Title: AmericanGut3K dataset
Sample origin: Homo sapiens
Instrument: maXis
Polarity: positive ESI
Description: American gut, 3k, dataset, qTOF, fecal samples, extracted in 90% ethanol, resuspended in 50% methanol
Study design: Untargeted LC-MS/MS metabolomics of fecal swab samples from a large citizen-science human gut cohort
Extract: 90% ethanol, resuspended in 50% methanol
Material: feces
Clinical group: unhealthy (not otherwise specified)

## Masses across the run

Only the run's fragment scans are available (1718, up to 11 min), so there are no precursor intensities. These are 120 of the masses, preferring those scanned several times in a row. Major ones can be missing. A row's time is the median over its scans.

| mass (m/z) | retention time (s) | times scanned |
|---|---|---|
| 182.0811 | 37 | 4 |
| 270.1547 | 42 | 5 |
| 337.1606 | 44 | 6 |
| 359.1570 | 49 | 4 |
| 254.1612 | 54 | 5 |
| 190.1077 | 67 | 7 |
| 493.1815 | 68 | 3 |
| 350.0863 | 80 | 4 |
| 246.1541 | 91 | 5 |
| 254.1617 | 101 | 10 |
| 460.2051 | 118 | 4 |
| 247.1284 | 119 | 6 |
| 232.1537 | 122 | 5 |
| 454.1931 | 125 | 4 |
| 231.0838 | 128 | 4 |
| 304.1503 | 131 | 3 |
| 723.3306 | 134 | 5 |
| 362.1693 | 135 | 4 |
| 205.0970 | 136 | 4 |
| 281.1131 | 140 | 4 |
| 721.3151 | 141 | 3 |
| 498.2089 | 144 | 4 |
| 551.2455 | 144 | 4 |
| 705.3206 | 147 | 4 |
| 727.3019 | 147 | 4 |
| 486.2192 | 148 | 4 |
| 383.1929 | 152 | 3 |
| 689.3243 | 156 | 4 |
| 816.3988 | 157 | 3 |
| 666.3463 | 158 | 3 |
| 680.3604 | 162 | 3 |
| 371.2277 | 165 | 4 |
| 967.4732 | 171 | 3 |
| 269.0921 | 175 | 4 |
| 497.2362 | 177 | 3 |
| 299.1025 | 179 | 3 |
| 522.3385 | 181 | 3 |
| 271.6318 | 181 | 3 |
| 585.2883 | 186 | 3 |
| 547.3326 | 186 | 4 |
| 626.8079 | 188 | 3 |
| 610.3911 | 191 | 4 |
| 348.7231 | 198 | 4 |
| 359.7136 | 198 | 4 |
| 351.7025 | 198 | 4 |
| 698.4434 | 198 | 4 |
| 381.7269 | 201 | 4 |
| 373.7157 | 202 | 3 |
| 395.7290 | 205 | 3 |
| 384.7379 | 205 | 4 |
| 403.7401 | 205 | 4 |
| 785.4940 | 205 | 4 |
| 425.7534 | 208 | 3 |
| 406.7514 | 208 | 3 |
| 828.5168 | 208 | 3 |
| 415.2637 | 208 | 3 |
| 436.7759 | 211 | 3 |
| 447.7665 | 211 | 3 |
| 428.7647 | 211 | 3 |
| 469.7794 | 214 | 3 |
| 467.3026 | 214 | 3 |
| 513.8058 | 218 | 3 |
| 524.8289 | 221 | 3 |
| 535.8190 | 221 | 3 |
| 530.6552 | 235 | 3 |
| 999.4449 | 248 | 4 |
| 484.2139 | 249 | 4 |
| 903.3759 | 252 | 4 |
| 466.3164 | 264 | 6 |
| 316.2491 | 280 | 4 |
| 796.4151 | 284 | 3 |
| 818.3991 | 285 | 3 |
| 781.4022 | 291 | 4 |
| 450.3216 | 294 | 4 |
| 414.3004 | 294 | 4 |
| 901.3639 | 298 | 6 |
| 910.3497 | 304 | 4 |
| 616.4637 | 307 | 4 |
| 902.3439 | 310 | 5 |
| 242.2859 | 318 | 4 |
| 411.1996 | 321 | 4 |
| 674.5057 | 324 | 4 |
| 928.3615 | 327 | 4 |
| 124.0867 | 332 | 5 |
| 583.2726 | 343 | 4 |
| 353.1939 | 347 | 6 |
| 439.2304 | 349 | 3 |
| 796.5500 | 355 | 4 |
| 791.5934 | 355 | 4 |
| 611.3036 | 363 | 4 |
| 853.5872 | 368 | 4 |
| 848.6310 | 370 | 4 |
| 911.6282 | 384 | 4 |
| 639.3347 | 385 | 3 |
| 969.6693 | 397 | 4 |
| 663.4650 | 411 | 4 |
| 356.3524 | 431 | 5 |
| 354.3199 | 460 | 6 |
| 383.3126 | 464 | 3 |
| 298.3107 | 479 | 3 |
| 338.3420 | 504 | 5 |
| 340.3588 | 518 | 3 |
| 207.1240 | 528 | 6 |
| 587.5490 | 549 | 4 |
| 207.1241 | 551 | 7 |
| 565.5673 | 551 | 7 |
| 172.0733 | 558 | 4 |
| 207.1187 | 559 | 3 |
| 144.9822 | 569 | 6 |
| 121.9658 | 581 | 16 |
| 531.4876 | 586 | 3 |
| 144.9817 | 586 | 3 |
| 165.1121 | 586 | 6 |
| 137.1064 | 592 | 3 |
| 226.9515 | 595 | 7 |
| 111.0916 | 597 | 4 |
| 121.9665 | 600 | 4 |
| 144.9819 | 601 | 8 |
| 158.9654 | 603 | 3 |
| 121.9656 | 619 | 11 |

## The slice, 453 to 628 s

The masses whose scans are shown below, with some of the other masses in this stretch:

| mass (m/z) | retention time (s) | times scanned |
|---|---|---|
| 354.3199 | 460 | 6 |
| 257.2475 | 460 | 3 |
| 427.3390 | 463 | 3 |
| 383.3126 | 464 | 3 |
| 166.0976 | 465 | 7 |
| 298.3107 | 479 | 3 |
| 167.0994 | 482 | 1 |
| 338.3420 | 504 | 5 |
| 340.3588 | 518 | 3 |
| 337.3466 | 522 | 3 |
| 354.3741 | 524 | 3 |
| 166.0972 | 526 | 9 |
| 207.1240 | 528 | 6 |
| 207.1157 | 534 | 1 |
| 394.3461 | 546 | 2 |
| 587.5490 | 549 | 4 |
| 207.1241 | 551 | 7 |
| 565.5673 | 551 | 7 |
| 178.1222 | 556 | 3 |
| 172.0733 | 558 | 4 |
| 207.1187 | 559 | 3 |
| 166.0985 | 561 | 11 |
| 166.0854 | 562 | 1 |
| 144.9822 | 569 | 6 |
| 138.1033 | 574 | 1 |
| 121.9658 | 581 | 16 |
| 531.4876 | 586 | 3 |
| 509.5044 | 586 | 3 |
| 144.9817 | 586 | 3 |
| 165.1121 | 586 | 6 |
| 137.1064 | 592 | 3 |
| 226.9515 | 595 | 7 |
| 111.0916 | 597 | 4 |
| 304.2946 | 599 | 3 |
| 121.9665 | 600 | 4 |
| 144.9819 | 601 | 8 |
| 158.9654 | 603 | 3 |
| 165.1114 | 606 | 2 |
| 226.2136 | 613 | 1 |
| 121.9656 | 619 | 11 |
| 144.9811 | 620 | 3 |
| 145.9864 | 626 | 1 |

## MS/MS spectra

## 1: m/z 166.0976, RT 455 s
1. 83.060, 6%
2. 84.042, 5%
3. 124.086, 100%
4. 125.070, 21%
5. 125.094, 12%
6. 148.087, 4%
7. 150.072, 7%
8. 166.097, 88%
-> Likely formula C8H11N3O ([M+H]+, ion C8H12N3O+). Likely class: Organonitrogen compounds.
Chance of each structure for C8H11N3O [M+H]+: N-(4,6-dimethylpyrimidin-2-yl)acetamide, CC(=O)Nc1nc(C)cc(C)n1 (0.05) | N-(2,5-dimethylpyrimidin-4-yl)acetamide, CC(=O)Nc1nc(C)ncc1C (in silico) (0.05) | not listed (0.90)
Peak formulas, by exact mass: m/z 166.097 C8H12N3O+ (precursor) | m/z 148.087 C8H10N3+ (H2O lost) | m/z 125.070 C6H9N2O+ (C2H3N lost) | m/z 124.086 C6H10N3+ (C2H2O lost) | m/z 83.060 C4H7N2+ (C4H5NO lost)

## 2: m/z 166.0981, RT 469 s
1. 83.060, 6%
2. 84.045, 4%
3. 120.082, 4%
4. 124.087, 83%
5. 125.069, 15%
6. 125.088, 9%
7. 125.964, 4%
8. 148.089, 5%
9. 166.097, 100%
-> Likely formula C8H11N3O ([M+H]+, ion C8H12N3O+).
Chance of each structure for C8H11N3O [M+H]+: N-(4,6-dimethylpyrimidin-2-yl)acetamide, CC(=O)Nc1nc(C)cc(C)n1 (0.05) | N-(2,5-dimethylpyrimidin-4-yl)acetamide, CC(=O)Nc1nc(C)ncc1C (in silico) (0.05) | not listed (0.90)
Peak formulas, by exact mass: m/z 166.097 C8H12N3O+ (precursor) | m/z 124.087 C6H10N3+ (C2H2O lost) | m/z 84.045 C4H6NO+ (C4H6N2 lost) | m/z 83.060 C4H7N2+ (C4H5NO lost)

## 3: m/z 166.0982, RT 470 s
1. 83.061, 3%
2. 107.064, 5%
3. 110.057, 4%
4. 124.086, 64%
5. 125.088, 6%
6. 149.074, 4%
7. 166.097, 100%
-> Likely formula C8H11N3O ([M+H]+, ion C8H12N3O+). Likely class: Organonitrogen compounds.
Chance of each structure for C8H11N3O [M+H]+: N-(4,6-dimethylpyrimidin-2-yl)acetamide, CC(=O)Nc1nc(C)cc(C)n1 (0.05) | N-(2,5-dimethylpyrimidin-4-yl)acetamide, CC(=O)Nc1nc(C)ncc1C (in silico) (0.05) | not listed (0.90)
Peak formulas, by exact mass: m/z 166.097 C8H12N3O+ (precursor) | m/z 124.086 C6H10N3+ (C2H2O lost) | m/z 83.061 C4H7N2+ (C4H5NO lost)

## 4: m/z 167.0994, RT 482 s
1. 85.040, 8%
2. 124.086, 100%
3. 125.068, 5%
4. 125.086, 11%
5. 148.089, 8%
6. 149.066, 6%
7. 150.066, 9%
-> No formula scored well. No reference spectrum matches.

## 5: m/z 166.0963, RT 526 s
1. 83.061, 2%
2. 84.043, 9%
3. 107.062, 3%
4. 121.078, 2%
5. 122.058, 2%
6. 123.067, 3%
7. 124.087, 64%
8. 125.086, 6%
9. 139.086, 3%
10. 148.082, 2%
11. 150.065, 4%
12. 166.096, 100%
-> Likely formula C8H11N3O ([M+H]+, ion C8H12N3O+).
Chance of each structure for C8H11N3O [M+H]+: N-(2,5-dimethylpyrimidin-4-yl)acetamide, CC(=O)Nc1nc(C)ncc1C (in silico) (0.08) | N-(2,6-dimethylpyrimidin-4-yl)acetamide, CC(=O)Nc1cc(C)nc(C)n1 (in silico) (0.06) | N-(4,6-dimethylpyrimidin-2-yl)acetamide, CC(=O)Nc1nc(C)cc(C)n1 (0.06) | not listed (0.80)
Peak formulas, by exact mass: m/z 166.096 C8H12N3O+ (precursor) | m/z 150.065 C7H8N3O+ (CH4 lost) | m/z 139.086 C7H11N2O+ (HCN lost) | m/z 124.087 C6H10N3+ (C2H2O lost) | m/z 84.043 C4H6NO+ (C4H6N2 lost)

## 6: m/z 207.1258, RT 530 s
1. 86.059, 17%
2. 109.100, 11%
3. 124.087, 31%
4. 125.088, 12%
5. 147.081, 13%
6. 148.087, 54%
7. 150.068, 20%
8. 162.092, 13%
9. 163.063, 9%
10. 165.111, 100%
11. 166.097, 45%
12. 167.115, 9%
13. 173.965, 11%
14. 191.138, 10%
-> By mass alone: 86.059 C4H8NO+. No formula scored well. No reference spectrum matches.

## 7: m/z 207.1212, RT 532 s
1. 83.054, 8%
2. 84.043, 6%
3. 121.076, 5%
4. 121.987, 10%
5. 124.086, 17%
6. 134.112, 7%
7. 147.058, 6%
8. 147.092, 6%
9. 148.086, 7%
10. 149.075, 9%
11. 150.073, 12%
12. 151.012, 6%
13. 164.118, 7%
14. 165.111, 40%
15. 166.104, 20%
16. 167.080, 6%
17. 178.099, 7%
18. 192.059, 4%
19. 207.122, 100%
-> Best ion formula, uncertain: C8H16N4NaO+. This ion alone may not settle the call.

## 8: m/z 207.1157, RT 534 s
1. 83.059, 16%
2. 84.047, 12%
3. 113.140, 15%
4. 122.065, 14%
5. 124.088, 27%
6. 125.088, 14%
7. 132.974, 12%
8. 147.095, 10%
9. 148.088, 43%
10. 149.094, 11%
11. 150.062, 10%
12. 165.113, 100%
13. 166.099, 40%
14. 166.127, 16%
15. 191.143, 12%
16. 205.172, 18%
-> Precursor loses C2H4O2 to 147.095. No formula scored well. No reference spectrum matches.

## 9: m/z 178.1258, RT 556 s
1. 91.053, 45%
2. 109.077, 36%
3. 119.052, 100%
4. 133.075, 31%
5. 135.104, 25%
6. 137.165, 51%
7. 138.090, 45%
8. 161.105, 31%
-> Precursor loses C3H9N to 119.052. No formula scored well. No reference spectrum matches.

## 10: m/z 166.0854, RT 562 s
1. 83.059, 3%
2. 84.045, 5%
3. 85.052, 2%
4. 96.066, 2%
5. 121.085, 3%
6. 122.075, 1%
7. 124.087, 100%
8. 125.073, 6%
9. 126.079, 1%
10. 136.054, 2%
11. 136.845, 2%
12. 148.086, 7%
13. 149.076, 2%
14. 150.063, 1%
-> Best ion formula, uncertain: C9H12NO2+. This scan alone may not settle the call.

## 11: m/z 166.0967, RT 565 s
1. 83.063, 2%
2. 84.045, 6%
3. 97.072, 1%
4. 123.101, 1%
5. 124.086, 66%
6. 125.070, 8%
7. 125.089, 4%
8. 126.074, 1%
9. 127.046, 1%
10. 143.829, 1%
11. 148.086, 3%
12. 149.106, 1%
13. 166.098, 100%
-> Likely formula C8H11N3O ([M+H]+, ion C8H12N3O+).
Chance of each structure for C8H11N3O [M+H]+: N-(4,6-dimethylpyrimidin-2-yl)acetamide, CC(=O)Nc1nc(C)cc(C)n1 (0.05) | N-(2,5-dimethylpyrimidin-4-yl)acetamide, CC(=O)Nc1nc(C)ncc1C (in silico) (0.05) | not listed (0.90)
Peak formulas, by exact mass: m/z 166.098 C8H12N3O+ (precursor) | m/z 148.086 C8H10N3+ (H2O lost) | m/z 125.070 C6H9N2O+ (C2H3N lost) | m/z 124.086 C6H10N3+ (C2H2O lost) | m/z 84.045 C4H6NO+ (C4H6N2 lost)

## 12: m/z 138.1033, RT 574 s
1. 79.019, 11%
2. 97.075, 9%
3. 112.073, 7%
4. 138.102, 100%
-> Best ion formula, uncertain: C7H12N3+. This scan alone may not settle the call.

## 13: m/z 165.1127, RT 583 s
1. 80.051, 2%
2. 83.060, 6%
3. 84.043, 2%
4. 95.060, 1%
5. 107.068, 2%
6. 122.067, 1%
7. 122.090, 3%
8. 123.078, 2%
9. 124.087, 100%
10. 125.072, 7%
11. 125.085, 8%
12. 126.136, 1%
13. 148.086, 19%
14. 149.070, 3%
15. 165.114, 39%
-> Composition C8H13N4+; not identified further.
Peak formulas, by exact mass: m/z 165.114 C8H13N4+ (precursor) | m/z 148.086 C8H10N3+ (NH3 lost) | m/z 124.087 C6H10N3+ (C2H3N lost) | m/z 83.060 C4H7N2+ (C4H6N2 lost)

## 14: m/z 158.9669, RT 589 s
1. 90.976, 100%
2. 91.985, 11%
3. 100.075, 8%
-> Reads as inorganic or metal-containing ion. This scan alone may not settle the call.

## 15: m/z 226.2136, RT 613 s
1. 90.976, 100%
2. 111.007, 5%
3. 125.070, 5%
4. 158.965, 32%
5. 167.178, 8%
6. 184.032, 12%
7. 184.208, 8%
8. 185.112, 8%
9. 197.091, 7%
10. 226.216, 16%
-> By mass alone: 167.178 C12H23+. No formula scored well. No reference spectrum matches.

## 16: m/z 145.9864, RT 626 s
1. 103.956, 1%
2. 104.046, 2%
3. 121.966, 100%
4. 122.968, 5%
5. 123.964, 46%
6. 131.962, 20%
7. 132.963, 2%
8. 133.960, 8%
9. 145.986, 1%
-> Reads as inorganic or metal-containing ion.

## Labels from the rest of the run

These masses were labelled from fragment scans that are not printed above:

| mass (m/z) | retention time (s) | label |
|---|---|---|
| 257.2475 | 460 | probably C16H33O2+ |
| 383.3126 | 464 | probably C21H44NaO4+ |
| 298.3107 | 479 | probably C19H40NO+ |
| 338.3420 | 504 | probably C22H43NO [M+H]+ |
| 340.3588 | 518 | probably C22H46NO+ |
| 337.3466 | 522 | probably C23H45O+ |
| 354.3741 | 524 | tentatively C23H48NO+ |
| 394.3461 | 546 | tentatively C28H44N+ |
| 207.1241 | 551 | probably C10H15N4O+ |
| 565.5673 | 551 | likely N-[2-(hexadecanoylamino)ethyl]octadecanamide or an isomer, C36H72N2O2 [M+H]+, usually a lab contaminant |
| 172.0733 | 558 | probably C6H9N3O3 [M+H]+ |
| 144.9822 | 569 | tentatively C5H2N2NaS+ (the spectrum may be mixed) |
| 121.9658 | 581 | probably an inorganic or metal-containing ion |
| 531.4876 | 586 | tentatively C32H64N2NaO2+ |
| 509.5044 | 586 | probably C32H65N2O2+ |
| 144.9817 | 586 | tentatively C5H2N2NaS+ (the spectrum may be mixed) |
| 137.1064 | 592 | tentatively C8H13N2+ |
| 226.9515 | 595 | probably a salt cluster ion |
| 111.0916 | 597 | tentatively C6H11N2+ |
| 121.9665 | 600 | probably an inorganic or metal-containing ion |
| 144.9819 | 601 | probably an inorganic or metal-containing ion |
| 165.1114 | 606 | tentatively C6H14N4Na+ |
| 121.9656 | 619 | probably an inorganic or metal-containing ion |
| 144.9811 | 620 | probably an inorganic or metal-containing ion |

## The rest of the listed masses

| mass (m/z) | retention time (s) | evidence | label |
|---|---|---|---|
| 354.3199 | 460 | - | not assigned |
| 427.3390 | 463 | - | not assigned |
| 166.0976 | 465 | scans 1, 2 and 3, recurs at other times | probably C8H11N3O [M+H]+ (perhaps background, or a peak's tail) |
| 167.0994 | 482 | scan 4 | not assigned |
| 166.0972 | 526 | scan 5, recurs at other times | probably C8H11N3O [M+H]+ (perhaps background, or a peak's tail) |
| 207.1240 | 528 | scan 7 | tentatively C8H16N4NaO+ |
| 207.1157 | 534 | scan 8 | not assigned |
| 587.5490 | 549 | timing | probably [M+Na]+ of the molecule that gives 565.5673 (likely N-[2-(hexadecanoylamino)ethyl]octadecanamide or an isomer), usually a lab contaminant |
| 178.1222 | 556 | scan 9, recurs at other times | not assigned (perhaps background, or a peak's tail) |
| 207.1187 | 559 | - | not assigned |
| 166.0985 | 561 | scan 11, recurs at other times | probably C8H11N3O [M+H]+ (perhaps background, or a peak's tail) |
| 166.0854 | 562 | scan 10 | tentatively C9H12NO2+ |
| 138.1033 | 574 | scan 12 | tentatively C7H12N3+ |
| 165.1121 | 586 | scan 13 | C8H13N4+ |
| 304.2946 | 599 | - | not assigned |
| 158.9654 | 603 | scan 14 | probably an inorganic or metal-containing ion |
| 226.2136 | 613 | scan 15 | not assigned |
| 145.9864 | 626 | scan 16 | probably an inorganic or metal-containing ion |

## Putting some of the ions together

- At 551 s, 2 masses probably come from one molecule, likely N-[2-(hexadecanoylamino)ethyl]octadecanamide or an isomer (C36H72N2O2), usually a lab contaminant: 565.5673 [M+H]+ and 587.5490 [M+Na]+.